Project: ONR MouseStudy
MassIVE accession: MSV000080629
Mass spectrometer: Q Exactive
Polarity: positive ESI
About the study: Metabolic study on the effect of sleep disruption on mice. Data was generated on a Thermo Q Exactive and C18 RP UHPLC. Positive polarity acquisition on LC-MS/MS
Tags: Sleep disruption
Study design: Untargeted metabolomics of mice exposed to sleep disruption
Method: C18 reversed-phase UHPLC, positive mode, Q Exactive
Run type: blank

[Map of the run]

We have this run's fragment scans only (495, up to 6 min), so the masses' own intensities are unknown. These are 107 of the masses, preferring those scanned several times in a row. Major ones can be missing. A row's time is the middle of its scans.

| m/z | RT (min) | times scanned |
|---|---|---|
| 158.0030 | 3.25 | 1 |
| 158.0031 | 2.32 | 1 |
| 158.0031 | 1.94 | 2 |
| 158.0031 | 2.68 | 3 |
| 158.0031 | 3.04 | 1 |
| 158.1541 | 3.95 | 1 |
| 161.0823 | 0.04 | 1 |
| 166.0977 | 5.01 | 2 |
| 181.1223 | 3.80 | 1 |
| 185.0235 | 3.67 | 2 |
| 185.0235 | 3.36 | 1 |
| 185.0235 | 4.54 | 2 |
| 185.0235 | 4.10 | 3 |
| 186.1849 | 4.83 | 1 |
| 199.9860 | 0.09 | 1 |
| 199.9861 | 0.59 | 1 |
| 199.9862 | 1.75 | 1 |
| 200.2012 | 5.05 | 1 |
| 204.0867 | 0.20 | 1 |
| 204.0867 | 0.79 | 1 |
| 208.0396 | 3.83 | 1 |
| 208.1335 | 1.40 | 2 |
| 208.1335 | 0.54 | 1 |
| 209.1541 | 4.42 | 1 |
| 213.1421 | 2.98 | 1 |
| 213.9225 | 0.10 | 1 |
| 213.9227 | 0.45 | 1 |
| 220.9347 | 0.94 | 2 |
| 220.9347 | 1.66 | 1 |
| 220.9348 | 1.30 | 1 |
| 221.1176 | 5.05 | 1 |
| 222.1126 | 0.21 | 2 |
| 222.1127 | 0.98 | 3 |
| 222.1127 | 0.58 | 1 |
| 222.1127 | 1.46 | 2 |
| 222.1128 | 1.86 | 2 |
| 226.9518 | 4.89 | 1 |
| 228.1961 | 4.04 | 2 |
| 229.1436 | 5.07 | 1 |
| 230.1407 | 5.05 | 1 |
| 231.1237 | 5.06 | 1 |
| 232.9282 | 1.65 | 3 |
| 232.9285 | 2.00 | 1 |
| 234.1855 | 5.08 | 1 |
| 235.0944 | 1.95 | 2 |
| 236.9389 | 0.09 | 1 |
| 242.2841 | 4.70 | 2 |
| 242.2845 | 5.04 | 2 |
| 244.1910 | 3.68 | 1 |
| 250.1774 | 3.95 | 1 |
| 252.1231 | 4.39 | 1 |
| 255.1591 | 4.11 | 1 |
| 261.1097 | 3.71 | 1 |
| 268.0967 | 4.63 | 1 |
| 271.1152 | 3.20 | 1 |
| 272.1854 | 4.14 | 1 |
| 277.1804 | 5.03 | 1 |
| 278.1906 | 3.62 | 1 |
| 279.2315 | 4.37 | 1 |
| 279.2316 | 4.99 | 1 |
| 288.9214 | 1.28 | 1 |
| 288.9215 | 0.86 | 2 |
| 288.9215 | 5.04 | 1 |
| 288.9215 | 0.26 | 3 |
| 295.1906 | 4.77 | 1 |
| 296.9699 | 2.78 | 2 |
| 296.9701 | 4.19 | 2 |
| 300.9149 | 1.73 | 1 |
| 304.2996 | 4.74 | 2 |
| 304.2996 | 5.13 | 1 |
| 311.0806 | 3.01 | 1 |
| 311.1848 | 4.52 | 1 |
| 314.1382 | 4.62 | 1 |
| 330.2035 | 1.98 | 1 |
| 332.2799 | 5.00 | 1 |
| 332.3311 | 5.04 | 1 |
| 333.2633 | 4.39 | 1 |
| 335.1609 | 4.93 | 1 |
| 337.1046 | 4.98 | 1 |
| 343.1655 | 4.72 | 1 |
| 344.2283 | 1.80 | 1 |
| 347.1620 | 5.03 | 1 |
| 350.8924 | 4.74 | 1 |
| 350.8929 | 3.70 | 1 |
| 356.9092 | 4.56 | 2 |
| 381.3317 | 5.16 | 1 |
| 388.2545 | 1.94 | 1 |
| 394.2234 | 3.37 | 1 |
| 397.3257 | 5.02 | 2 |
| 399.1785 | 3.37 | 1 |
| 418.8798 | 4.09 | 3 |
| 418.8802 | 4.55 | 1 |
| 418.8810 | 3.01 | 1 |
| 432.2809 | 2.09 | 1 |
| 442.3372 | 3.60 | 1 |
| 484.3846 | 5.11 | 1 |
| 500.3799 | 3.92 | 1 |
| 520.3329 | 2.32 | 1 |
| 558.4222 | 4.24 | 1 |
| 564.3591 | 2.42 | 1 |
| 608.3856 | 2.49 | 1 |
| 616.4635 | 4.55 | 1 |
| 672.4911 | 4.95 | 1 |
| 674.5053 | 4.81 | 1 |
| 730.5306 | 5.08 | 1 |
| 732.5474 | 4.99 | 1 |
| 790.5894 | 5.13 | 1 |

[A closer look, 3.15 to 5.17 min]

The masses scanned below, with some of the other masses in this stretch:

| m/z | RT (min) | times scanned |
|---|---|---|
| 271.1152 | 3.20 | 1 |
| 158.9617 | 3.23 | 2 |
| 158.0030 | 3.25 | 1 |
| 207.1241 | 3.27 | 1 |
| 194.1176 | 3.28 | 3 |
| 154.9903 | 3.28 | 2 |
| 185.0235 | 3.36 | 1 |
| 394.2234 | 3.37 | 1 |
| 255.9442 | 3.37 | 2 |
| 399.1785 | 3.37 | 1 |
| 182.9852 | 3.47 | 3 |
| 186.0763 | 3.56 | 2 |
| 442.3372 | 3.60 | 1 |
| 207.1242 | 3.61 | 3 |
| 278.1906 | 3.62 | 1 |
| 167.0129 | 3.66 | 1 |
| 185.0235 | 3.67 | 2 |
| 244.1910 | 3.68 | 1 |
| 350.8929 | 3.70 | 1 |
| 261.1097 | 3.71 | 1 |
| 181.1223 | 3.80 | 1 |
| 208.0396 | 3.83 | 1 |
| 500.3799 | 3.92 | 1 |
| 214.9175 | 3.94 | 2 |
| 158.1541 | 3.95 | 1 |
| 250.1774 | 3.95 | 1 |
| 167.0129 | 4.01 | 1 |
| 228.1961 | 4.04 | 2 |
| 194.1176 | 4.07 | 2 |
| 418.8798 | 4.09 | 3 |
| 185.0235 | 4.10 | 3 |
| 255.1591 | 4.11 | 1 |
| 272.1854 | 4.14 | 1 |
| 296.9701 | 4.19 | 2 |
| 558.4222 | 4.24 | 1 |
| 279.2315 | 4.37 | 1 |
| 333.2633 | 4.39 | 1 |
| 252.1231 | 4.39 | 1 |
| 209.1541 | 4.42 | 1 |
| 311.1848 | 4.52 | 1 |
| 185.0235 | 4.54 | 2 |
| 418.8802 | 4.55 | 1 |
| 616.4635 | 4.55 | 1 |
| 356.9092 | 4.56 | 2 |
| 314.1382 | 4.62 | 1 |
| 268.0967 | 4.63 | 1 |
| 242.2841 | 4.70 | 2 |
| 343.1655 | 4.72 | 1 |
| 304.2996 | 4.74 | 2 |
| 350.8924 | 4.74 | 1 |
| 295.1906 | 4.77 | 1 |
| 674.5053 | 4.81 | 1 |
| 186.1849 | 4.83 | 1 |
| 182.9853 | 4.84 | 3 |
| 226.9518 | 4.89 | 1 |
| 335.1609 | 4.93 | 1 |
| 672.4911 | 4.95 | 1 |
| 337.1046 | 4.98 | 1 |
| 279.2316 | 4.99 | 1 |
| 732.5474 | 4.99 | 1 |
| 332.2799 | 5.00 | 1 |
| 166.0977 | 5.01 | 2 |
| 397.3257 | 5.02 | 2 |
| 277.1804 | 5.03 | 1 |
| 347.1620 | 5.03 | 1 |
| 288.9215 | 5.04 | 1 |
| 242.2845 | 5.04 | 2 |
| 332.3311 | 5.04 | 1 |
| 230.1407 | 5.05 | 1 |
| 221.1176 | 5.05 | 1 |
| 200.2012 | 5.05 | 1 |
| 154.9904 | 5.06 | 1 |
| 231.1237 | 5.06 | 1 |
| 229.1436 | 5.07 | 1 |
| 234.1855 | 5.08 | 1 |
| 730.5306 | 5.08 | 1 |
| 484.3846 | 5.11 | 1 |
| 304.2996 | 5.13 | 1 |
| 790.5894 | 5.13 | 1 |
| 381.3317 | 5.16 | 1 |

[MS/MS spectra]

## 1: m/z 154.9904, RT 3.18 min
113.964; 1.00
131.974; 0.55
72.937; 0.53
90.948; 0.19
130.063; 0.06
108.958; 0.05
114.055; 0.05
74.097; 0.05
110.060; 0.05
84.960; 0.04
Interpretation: Reads as inorganic or metal-containing ion. (p = 0.80)

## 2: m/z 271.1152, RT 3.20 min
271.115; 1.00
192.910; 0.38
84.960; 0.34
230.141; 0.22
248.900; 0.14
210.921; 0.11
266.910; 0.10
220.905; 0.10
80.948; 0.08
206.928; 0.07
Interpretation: Reads as inorganic or metal-containing ion. This scan alone may not settle the call. (p = 0.78)

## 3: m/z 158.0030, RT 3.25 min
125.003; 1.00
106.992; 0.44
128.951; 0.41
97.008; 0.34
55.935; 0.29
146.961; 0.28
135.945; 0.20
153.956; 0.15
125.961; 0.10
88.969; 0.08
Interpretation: No confident match or formula.

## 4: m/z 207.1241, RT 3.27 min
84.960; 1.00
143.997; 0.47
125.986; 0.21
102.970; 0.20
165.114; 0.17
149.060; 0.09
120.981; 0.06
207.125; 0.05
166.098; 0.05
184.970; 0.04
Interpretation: Ion formula probably C10H15N4O+. The call may need more than this one scan. Much of the strong signal is not assigned to this ion.

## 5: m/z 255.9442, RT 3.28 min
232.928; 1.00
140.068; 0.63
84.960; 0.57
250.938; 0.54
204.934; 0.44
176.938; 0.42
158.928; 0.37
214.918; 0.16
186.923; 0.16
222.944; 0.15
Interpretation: Reads as inorganic or metal-containing ion. (p = 0.80)

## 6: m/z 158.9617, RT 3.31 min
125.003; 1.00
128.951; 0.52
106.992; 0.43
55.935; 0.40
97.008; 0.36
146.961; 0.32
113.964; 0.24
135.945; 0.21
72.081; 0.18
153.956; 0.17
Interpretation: Reads as salt cluster ion. (p = 0.80)

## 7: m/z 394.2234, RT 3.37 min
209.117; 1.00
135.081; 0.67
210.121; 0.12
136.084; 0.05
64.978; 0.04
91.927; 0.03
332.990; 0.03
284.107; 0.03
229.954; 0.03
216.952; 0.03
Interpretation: [M+NH4]+ of C21H28O6, probably Bisphenol A bis(2,3-dihydroxypropyl) ether, CC(C)(c1ccc(OCC(O)CO)cc1)c1ccc(OCC(O)CO)cc1. (p = 0.90). Class: Benzene and substituted derivatives.
Annotated peaks: 135.081 C9H11O+ | 209.117 C12H17O3+ from *C(C)(C)c1ccc(OCC(O)CO)cc1
Chance of each structure for C21H28O6 [M+NH4]+: Bisphenol A bis(2,3-dihydroxypropyl) ether, CC(C)(c1ccc(OCC(O)CO)cc1)c1ccc(OCC(O)CO)cc1: 0.90 | not listed: 0.10

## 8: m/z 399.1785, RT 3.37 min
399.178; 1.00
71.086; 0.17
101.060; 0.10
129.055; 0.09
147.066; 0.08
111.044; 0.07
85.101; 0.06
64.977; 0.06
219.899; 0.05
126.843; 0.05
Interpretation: Comes out with scan 7, and together they fit one molecule, C21H28O6, as [M+NH4]+ there and [M+Na]+ here. The ion is then C21H28NaO6+.
Annotated peaks: 71.086 C5H11+ | 85.101 C6H13+ | 101.060 C5H9O2+ | 111.044 C6H7O2+ | 129.055 C6H9O3+ | 147.066 C6H11O4+ | 399.178 C21H28NaO6+ precursor

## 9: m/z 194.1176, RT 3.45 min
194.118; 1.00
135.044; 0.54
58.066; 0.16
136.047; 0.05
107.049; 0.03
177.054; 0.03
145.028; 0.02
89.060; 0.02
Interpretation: [M]+ of C11H16NO2; best candidate, uncertain: (4-carboxyphenyl)methyl-trimethylazanium, C[N+](C)(C)Cc1ccc(C(=O)O)cc1. (p = 0.57).
Annotated peaks: 58.066 C3H8N+ | 107.049 C7H7O+ loss of C4H9NO | 135.044 C8H7O2+ loss of C3H9N | 194.118 C11H16NO2+ precursor
Chance of each structure for C11H16NO2 [M]+: (4-carboxyphenyl)methyl-trimethylazanium, C[N+](C)(C)Cc1ccc(C(=O)O)cc1: 0.57 | (3-carboxyphenyl)methyl-trimethylazanium, C[N+](C)(C)Cc1cccc(C(=O)O)c1: 0.06 | not listed: 0.37

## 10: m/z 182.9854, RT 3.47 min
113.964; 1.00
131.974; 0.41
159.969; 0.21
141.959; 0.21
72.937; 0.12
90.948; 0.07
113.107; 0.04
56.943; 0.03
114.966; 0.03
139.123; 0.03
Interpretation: Reads as inorganic or metal-containing ion. (p = 0.80)

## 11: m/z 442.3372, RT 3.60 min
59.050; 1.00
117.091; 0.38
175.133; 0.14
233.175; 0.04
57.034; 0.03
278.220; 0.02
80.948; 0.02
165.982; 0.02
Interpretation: [M+NH4]+ of C21H44O8, probably PPG (7), CC(O)COC(C)COC(C)COC(C)COC(C)COC(C)COC(C)CO. (p = 0.85). Class: Organooxygen compounds.
Annotated peaks: 59.050 C3H7O+ | 117.091 C6H13O2+ | 175.133 C9H19O3+ | 233.175 C12H25O4+
Chance of each structure for C21H44O8 [M+NH4]+: PPG (7), CC(O)COC(C)COC(C)COC(C)COC(C)COC(C)COC(C)CO: 0.85 | CC(O)COCC(C)OCC(C)OCC(C)OCC(C)OCC(C)OCC(C)O: 0.03 | not listed: 0.12

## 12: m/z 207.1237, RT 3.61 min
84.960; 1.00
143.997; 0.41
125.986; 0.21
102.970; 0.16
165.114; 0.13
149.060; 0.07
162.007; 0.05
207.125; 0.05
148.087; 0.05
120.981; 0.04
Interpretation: Ion formula probably C10H15N4O+. The call may need more than this one scan. Much of the strong signal is not assigned to this ion.

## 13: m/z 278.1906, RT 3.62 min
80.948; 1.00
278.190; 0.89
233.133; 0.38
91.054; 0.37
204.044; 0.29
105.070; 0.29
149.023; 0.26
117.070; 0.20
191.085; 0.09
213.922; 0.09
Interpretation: The ion is C20H24N+.

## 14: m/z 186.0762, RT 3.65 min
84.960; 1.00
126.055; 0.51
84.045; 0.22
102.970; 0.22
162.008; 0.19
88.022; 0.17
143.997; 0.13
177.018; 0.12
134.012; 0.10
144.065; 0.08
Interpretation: Ion formula probably C8H12NO4+. The call may need more than this one scan. Much of the strong signal is not assigned to this ion.

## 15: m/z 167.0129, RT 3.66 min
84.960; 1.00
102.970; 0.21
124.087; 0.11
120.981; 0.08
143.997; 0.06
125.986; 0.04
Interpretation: Reads as inorganic or metal-containing ion. (p = 0.80)

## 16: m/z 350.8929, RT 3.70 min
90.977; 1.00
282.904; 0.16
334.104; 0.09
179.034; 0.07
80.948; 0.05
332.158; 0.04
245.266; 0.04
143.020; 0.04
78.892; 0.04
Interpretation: Reads as inorganic or metal-containing ion. (p = 0.80)

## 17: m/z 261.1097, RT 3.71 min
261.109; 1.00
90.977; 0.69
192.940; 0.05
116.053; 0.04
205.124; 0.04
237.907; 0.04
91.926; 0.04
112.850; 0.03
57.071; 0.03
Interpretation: Reads as inorganic or metal-containing ion. (p = 0.80)

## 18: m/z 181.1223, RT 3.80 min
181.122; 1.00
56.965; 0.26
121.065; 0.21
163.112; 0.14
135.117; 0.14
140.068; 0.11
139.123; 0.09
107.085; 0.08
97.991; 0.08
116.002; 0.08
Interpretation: The ion is C11H17O2+. (p = 1.00).
Annotated peaks: 107.085 C8H11+ loss of C3H6O2 | 121.065 C8H9O+ loss of C3H8O | 135.117 C10H15+ loss of CH2O2 | 163.112 C11H15O+ loss of H2O | 181.122 C11H17O2+ precursor

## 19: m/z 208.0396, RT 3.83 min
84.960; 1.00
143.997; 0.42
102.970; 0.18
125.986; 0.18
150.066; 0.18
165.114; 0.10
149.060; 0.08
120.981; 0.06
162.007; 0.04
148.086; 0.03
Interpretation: Reads as inorganic or metal-containing ion. (p = 0.80)

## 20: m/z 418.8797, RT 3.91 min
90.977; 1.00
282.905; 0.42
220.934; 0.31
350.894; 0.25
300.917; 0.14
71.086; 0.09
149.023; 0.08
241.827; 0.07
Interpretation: Reads as inorganic or metal-containing ion. (p = 0.80)

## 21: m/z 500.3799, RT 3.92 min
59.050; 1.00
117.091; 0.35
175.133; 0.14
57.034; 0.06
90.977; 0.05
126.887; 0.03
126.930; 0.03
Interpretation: [M+NH4]+ of C24H50O9, probably PPG (8), CC(O)COC(C)COC(C)COC(C)COC(C)COC(C)COC(C)COC(C)CO. (p = 0.72). Class: Organooxygen compounds.
Annotated peaks: 57.034 C3H5O+ | 59.050 C3H7O+ | 117.091 C6H13O2+ | 175.133 C9H19O3+
Chance of each structure for C24H50O9 [M+NH4]+: PPG (8), CC(O)COC(C)COC(C)COC(C)COC(C)COC(C)COC(C)COC(C)CO: 0.72 | CC(O)COC(C)COC(C)COC(C)COCC(C)OCC(C)OCC(C)OCC(C)O: 0.06 | not listed: 0.22

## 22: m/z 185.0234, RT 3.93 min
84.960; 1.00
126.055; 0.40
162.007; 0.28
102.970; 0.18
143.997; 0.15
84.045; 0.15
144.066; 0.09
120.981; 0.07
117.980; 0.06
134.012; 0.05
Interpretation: Likely calcium adduct ion: CaC5H9N2O3+. (p = 0.68)

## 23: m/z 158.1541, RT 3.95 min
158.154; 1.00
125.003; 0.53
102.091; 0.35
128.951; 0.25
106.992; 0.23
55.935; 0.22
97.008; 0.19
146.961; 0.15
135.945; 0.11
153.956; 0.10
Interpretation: Ion C9H20NO+, likely [M+H]+ of C9H19NO; structure open. Much of the strong signal is not assigned to this ion.

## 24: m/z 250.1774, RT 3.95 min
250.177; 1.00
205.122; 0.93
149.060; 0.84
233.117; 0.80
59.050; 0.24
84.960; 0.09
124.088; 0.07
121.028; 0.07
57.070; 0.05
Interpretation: Ion formula probably C13H25NNaO2+. Another ion of the same compound would help confirm this. Much of the strong signal is not assigned to this ion.

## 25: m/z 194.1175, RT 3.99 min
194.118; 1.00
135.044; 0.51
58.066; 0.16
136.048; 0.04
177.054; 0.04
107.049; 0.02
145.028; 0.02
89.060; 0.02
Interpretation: [M]+ of C11H16NO2; best candidate, uncertain: (4-carboxyphenyl)methyl-trimethylazanium, C[N+](C)(C)Cc1ccc(C(=O)O)cc1. (p = 0.57).
Annotated peaks: 58.066 C3H8N+ | 107.049 C7H7O+ loss of C4H9NO | 135.044 C8H7O2+ loss of C3H9N | 194.118 C11H16NO2+ precursor
Chance of each structure for C11H16NO2 [M]+: (4-carboxyphenyl)methyl-trimethylazanium, C[N+](C)(C)Cc1ccc(C(=O)O)cc1: 0.57 | (3-carboxyphenyl)methyl-trimethylazanium, C[N+](C)(C)Cc1cccc(C(=O)O)c1: 0.06 | not listed: 0.37

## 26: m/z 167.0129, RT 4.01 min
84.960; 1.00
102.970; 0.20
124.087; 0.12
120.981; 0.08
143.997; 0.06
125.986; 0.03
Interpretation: Likely calcium adduct ion: CaC5H7N2O2+. (p = 0.89)

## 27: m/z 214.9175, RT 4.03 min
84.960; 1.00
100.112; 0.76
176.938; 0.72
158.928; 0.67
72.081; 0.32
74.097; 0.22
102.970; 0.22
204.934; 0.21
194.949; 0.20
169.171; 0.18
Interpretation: Reads as inorganic or metal-containing ion. This scan alone may not settle the call. (p = 0.78)

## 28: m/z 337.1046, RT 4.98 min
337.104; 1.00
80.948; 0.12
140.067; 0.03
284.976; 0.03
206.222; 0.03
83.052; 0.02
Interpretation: Ion formula probably C18H18NaO5+. This scan alone may not settle the call.

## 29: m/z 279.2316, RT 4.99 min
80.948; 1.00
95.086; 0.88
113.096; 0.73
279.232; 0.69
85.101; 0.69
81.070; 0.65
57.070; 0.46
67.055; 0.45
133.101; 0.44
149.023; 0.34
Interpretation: Ion formula probably C18H31O2+. May be an in-source fragment. (p = 0.86).
Annotated peaks: 57.070 C4H9+ | 67.055 C5H7+ | 81.070 C6H9+ | 85.101 C6H13+ | 95.086 C7H11+ | 113.096 C7H13O+ | 133.101 C10H13+ | 279.232 C18H31O2+ precursor

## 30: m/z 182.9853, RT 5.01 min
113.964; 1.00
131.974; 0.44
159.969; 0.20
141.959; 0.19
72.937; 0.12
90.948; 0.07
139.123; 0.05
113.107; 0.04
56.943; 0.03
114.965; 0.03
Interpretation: Reads as inorganic or metal-containing ion. (p = 0.80)

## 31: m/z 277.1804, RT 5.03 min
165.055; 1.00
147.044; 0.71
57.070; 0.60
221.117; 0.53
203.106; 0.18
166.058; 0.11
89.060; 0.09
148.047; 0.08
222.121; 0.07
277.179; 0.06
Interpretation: [M+H]+ of C17H24O3, probably 3,5-Di-tert-butyl-4-hydroxycinnamic acid, (E)-, CC(C)(C)c1cc(C=CC(=O)O)cc(C(C)(C)C)c1O. (p = 0.71). Class: Cinnamic acids and derivatives.
Annotated peaks: 57.070 C4H9+ from *C(C)(C)C | 147.044 C9H7O2+ coumaroyl acylium | 165.055 C9H9O3+ | 203.106 C13H15O2+ loss of C4H10O | 221.117 C13H17O3+ from *c1cc(C=CC(=O)O)cc(C(C)(C)C)c1O | 277.179 C17H25O3+ precursor
Chance of each structure for C17H24O3 [M+H]+: 3,5-Di-tert-butyl-4-hydroxycinnamic acid, (E)-, CC(C)(C)c1cc(C=CC(=O)O)cc(C(C)(C)C)c1O: 0.71 | 6,8-ditert-butyl-2-hydroxy-2,3-dihydrochromen-4-one, CC(C)(C)c1cc2c(c(C(C)(C)C)c1)OC(O)CC2=O: 0.04 | not listed: 0.25

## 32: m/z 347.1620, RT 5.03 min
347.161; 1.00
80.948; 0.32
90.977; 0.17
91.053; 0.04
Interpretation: Ion formula probably C18H28KO4+. Another ion of the same compound would help confirm this.

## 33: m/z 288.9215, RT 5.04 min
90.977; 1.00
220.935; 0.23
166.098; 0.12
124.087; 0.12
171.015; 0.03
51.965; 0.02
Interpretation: Reads as inorganic or metal-containing ion. (p = 0.80)

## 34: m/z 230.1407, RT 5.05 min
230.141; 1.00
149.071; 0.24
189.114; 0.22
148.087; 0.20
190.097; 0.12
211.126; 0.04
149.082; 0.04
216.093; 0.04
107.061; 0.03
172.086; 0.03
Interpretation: Ion formula probably C12H16N5+. (p = 0.81). Class: Diazines.
Annotated peaks: 107.061 C6H7N2+ | 148.087 C8H10N3+ loss of C4H6N2 | 149.082 C7H9N4+ loss of C5H7N | 172.086 C10H10N3+ loss of C2H6N2 | 189.114 C10H13N4+ loss of C2H3N | 230.141 C12H16N5+ precursor

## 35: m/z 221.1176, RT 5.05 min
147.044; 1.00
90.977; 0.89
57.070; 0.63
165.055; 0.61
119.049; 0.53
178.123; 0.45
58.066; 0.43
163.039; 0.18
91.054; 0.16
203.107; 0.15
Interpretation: Ion C13H17O3+, likely [M+H]+ of C13H16O3; structure open. (p = 0.89). Class: Cinnamic acids and derivatives.
Annotated peaks: 57.070 C4H9+ | 91.054 C7H7+ | 119.049 C8H7O+ | 147.044 C9H7O2+ loss of C4H10O | 163.039 C9H7O3+ loss of C4H10 | 165.055 C9H9O3+ loss of C4H8 | 203.107 C13H15O2+ loss of H2O
Chance of each structure for C13H16O3 [M+H]+: 3-(4-butoxyphenyl)prop-2-enoic acid, CCCCOc1ccc(C=CC(=O)O)cc1: 0.09 | 3-[4-(2-methylpropoxy)phenyl]prop-2-enoic acid, CC(C)COc1ccc(C=CC(=O)O)cc1: 0.07 | 3-(3-tert-butyl-4-hydroxyphenyl)prop-2-enoic acid, CC(C)(C)c1cc(C=CC(=O)O)ccc1O: 0.03 | not listed: 0.81

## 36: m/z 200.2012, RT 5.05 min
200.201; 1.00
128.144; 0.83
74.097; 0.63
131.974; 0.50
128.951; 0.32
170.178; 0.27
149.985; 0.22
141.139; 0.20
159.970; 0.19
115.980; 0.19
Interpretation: Ion C12H26NO+, likely [M+H]+ of C12H25NO; structure open.

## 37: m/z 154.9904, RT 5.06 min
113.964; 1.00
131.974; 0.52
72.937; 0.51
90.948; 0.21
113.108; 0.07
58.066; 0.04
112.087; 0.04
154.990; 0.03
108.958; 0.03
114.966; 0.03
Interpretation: Reads as inorganic or metal-containing ion. (p = 0.80)

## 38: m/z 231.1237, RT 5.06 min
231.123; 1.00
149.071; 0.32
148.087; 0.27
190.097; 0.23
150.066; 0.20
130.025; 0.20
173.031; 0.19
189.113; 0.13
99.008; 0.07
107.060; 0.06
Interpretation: The ion is C12H15N4O+. This scan alone may not settle the call. (p = 0.98).
Annotated peaks: 107.060 C6H7N2+ | 148.087 C8H10N3+ loss of C4H5NO | 149.071 C8H9N2O+ loss of C4H6N2 | 150.066 C7H8N3O+ loss of C5H7N | 189.113 C10H13N4+ loss of C2H2O | 190.097 C10H12N3O+ loss of C2H3N | 231.123 C12H15N4O+ precursor

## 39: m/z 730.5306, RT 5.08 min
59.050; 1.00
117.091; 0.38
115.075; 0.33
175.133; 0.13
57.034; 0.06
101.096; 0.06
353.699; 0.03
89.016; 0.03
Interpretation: Ion formula probably C36H76NO13+. (p = 0.67).
Annotated peaks: 57.034 C3H5O+ | 59.050 C3H7O+ | 101.096 C6H13O+ | 115.075 C6H11O2+ | 117.091 C6H13O2+ | 175.133 C9H19O3+
Chance of each structure for C36H72O13 [M+NH4]+: CC(O)COC(C)COC(C)COC(C)COC(C)COC(C)COC(C)COC(C)COC(C)COC(C)COC(C)COCC1CO1 (in silico): 0.12 | not listed: 0.88

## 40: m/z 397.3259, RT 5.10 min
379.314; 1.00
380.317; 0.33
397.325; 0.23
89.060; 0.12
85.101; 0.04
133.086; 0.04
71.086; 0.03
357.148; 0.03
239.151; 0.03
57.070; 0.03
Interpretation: Precursor loses H2O to 379.314.

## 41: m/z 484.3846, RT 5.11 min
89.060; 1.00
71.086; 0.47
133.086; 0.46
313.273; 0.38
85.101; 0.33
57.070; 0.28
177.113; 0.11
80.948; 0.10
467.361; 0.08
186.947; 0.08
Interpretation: [M+NH4]+ of C24H50O8; a weak lead is CCCCCCCCCCOCCOCCOCCOCCOCCOCCOCCO or something close to it. (p = 0.66). Class: Organooxygen compounds.
Annotated peaks: 57.070 C4H9+ | 71.086 C5H11+ | 85.101 C6H13+ | 89.060 C4H9O2+ | 133.086 C6H13O3+ | 177.113 C8H17O4+

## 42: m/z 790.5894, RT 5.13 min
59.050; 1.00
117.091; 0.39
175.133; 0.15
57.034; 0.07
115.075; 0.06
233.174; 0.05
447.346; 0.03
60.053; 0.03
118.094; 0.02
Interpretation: [M+NH4]+ of C39H80O14, probably CC(O)COC(C)COC(C)COC(C)COC(C)COC(C)COC(C)COC(C)COC(C)COC(C)COC(C)COC(C)COC(C)CO. (p = 0.77). Class: Organooxygen compounds.
Annotated peaks: 57.034 C3H5O+ | 59.050 C3H7O+ | 115.075 C6H11O2+ | 117.091 C6H13O2+ | 175.133 C9H19O3+ | 233.174 C12H25O4+
Chance of each structure for C39H80O14 [M+NH4]+: CC(O)COC(C)COC(C)COC(C)COC(C)COC(C)COC(C)COC(C)COC(C)COC(C)COC(C)COC(C)COC(C)CO: 0.77 | not listed: 0.23

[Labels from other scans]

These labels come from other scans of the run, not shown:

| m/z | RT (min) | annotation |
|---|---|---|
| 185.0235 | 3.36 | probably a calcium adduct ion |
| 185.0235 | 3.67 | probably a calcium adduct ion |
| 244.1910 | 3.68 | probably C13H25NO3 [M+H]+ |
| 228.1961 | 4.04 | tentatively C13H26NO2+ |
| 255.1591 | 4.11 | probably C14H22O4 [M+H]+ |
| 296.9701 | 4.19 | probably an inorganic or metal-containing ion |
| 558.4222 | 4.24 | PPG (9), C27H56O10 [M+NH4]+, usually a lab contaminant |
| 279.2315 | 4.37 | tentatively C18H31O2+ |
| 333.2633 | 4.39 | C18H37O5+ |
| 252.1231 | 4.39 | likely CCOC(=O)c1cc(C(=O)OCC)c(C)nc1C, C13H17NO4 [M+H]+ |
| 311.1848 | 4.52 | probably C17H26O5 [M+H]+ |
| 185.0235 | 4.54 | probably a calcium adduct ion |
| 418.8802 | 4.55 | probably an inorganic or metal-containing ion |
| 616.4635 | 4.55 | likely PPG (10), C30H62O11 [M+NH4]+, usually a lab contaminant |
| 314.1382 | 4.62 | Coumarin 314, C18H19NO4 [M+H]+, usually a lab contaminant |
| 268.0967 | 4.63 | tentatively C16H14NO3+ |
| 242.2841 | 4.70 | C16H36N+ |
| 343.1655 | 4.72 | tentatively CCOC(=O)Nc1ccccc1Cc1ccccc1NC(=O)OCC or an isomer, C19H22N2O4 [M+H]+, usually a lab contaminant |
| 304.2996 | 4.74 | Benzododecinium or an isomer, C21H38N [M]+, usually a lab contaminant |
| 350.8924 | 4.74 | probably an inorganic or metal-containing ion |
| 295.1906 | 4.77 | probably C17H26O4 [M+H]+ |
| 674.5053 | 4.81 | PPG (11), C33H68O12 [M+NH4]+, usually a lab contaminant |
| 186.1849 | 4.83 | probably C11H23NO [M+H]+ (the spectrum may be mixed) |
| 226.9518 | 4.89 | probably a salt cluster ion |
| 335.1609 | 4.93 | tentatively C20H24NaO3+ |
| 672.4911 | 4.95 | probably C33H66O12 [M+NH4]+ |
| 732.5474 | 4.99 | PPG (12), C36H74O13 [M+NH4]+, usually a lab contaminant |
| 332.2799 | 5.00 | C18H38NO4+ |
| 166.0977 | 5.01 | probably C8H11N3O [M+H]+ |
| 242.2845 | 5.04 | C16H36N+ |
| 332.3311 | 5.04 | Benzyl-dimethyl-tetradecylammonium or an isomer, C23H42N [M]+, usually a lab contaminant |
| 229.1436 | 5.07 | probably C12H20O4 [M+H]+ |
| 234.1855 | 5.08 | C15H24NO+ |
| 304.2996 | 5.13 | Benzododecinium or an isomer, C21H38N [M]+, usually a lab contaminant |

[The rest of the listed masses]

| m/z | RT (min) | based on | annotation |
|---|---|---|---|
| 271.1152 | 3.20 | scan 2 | probably an inorganic or metal-containing ion |
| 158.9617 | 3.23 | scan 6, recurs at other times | probably a salt cluster ion (perhaps background, or a peak's tail) |
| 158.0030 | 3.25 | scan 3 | not assigned |
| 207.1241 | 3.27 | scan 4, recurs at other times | tentatively C10H15N4O+ (the spectrum may be mixed) (perhaps background, or a peak's tail) |
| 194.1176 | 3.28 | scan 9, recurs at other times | tentatively (4-carboxyphenyl)methyl-trimethylazanium, C11H16NO2 [M]+, usually a lab contaminant (perhaps background, or a peak's tail) |
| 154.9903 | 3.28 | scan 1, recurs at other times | probably an inorganic or metal-containing ion (perhaps background, or a peak's tail) |
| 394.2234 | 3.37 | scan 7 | likely Bisphenol A bis(2,3-dihydroxypropyl) ether, C21H28O6 [M+NH4]+, usually a lab contaminant |
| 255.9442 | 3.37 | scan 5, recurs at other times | probably an inorganic or metal-containing ion (perhaps background, or a peak's tail) |
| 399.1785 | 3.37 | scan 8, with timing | probably [M+Na]+ of the molecule that gives 394.2234 (likely Bisphenol A bis(2,3-dihydroxypropyl) ether), usually a lab contaminant |
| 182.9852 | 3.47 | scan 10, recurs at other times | probably an inorganic or metal-containing ion (perhaps background, or a peak's tail) |
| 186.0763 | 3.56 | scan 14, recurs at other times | tentatively C8H12NO4+ (the spectrum may be mixed) (perhaps background, or a peak's tail) |
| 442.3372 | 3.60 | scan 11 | likely PPG (7), C21H44O8 [M+NH4]+, usually a lab contaminant |
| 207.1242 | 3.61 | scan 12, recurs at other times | tentatively C10H15N4O+ (the spectrum may be mixed) (perhaps background, or a peak's tail) |
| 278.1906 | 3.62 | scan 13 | probably C20H24N+ |
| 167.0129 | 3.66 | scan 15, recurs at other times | probably an inorganic or metal-containing ion (perhaps background, or a peak's tail) |
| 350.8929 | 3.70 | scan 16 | probably an inorganic or metal-containing ion |
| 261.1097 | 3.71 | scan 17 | probably an inorganic or metal-containing ion |
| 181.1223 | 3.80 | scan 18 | C11H17O2+ |
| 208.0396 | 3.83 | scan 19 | probably an inorganic or metal-containing ion |
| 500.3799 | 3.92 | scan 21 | likely PPG (8), C24H50O9 [M+NH4]+, usually a lab contaminant |
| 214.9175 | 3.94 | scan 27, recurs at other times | probably an inorganic or metal-containing ion (perhaps background, or a peak's tail) |
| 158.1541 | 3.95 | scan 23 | probably C9H19NO [M+H]+ (the spectrum may be mixed) |
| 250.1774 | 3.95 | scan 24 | tentatively C13H25NNaO2+ (the spectrum may be mixed) |
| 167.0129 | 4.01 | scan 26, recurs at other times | probably a calcium adduct ion (perhaps background, or a peak's tail) |
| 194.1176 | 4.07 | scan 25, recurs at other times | tentatively (4-carboxyphenyl)methyl-trimethylazanium, C11H16NO2 [M]+, usually a lab contaminant (perhaps background, or a peak's tail) |
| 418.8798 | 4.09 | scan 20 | probably an inorganic or metal-containing ion |
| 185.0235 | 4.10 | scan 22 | probably a calcium adduct ion |
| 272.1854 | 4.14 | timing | probably [M+NH4]+ of the molecule that gives 255.1591 (C14H22O4) |
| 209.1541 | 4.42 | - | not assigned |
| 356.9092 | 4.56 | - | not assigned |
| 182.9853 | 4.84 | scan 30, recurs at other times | probably an inorganic or metal-containing ion (perhaps background, or a peak's tail) |
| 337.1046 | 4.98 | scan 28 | tentatively C18H18NaO5+ |
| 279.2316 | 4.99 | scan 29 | tentatively C18H31O2+ |
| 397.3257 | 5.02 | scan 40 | not assigned |
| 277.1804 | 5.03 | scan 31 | likely 3,5-Di-tert-butyl-4-hydroxycinnamic acid, (E)-, C17H24O3 [M+H]+, usually a lab contaminant |
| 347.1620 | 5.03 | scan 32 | tentatively C18H28KO4+ |
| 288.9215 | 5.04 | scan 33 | probably an inorganic or metal-containing ion |
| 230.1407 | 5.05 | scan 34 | tentatively C12H16N5+ |
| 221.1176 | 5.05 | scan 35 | probably C13H16O3 [M+H]+ |
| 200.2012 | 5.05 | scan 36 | probably C12H25NO [M+H]+ |
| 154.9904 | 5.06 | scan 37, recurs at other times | probably an inorganic or metal-containing ion (perhaps background, or a peak's tail) |
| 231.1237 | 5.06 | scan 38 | probably C12H15N4O+ |
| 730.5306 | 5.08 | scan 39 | tentatively C36H76NO13+ |
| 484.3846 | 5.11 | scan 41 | tentatively CCCCCCCCCCOCCOCCOCCOCCOCCOCCOCCO or an isomer, C24H50O8 [M+NH4]+, usually a lab contaminant |
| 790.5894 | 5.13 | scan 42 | likely CC(O)COC(C)COC(C)COC(C)COC(C)COC(C)COC(C)COC(C)COC(C)COC(C)COC(C)COC(C)COC(C)CO, C39H80O14 [M+NH4]+, usually a lab contaminant |
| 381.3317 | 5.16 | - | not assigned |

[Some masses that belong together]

- At 3.37 min, 2 masses probably come from one molecule, likely Bisphenol A bis(2,3-dihydroxypropyl) ether (C21H28O6), usually a lab contaminant: 394.2234 [M+NH4]+ and 399.1785 [M+Na]+.
- At 4.11 min, 2 masses probably come from one molecule, C14H22O4: 255.1591 [M+H]+ and 272.1854 [M+NH4]+.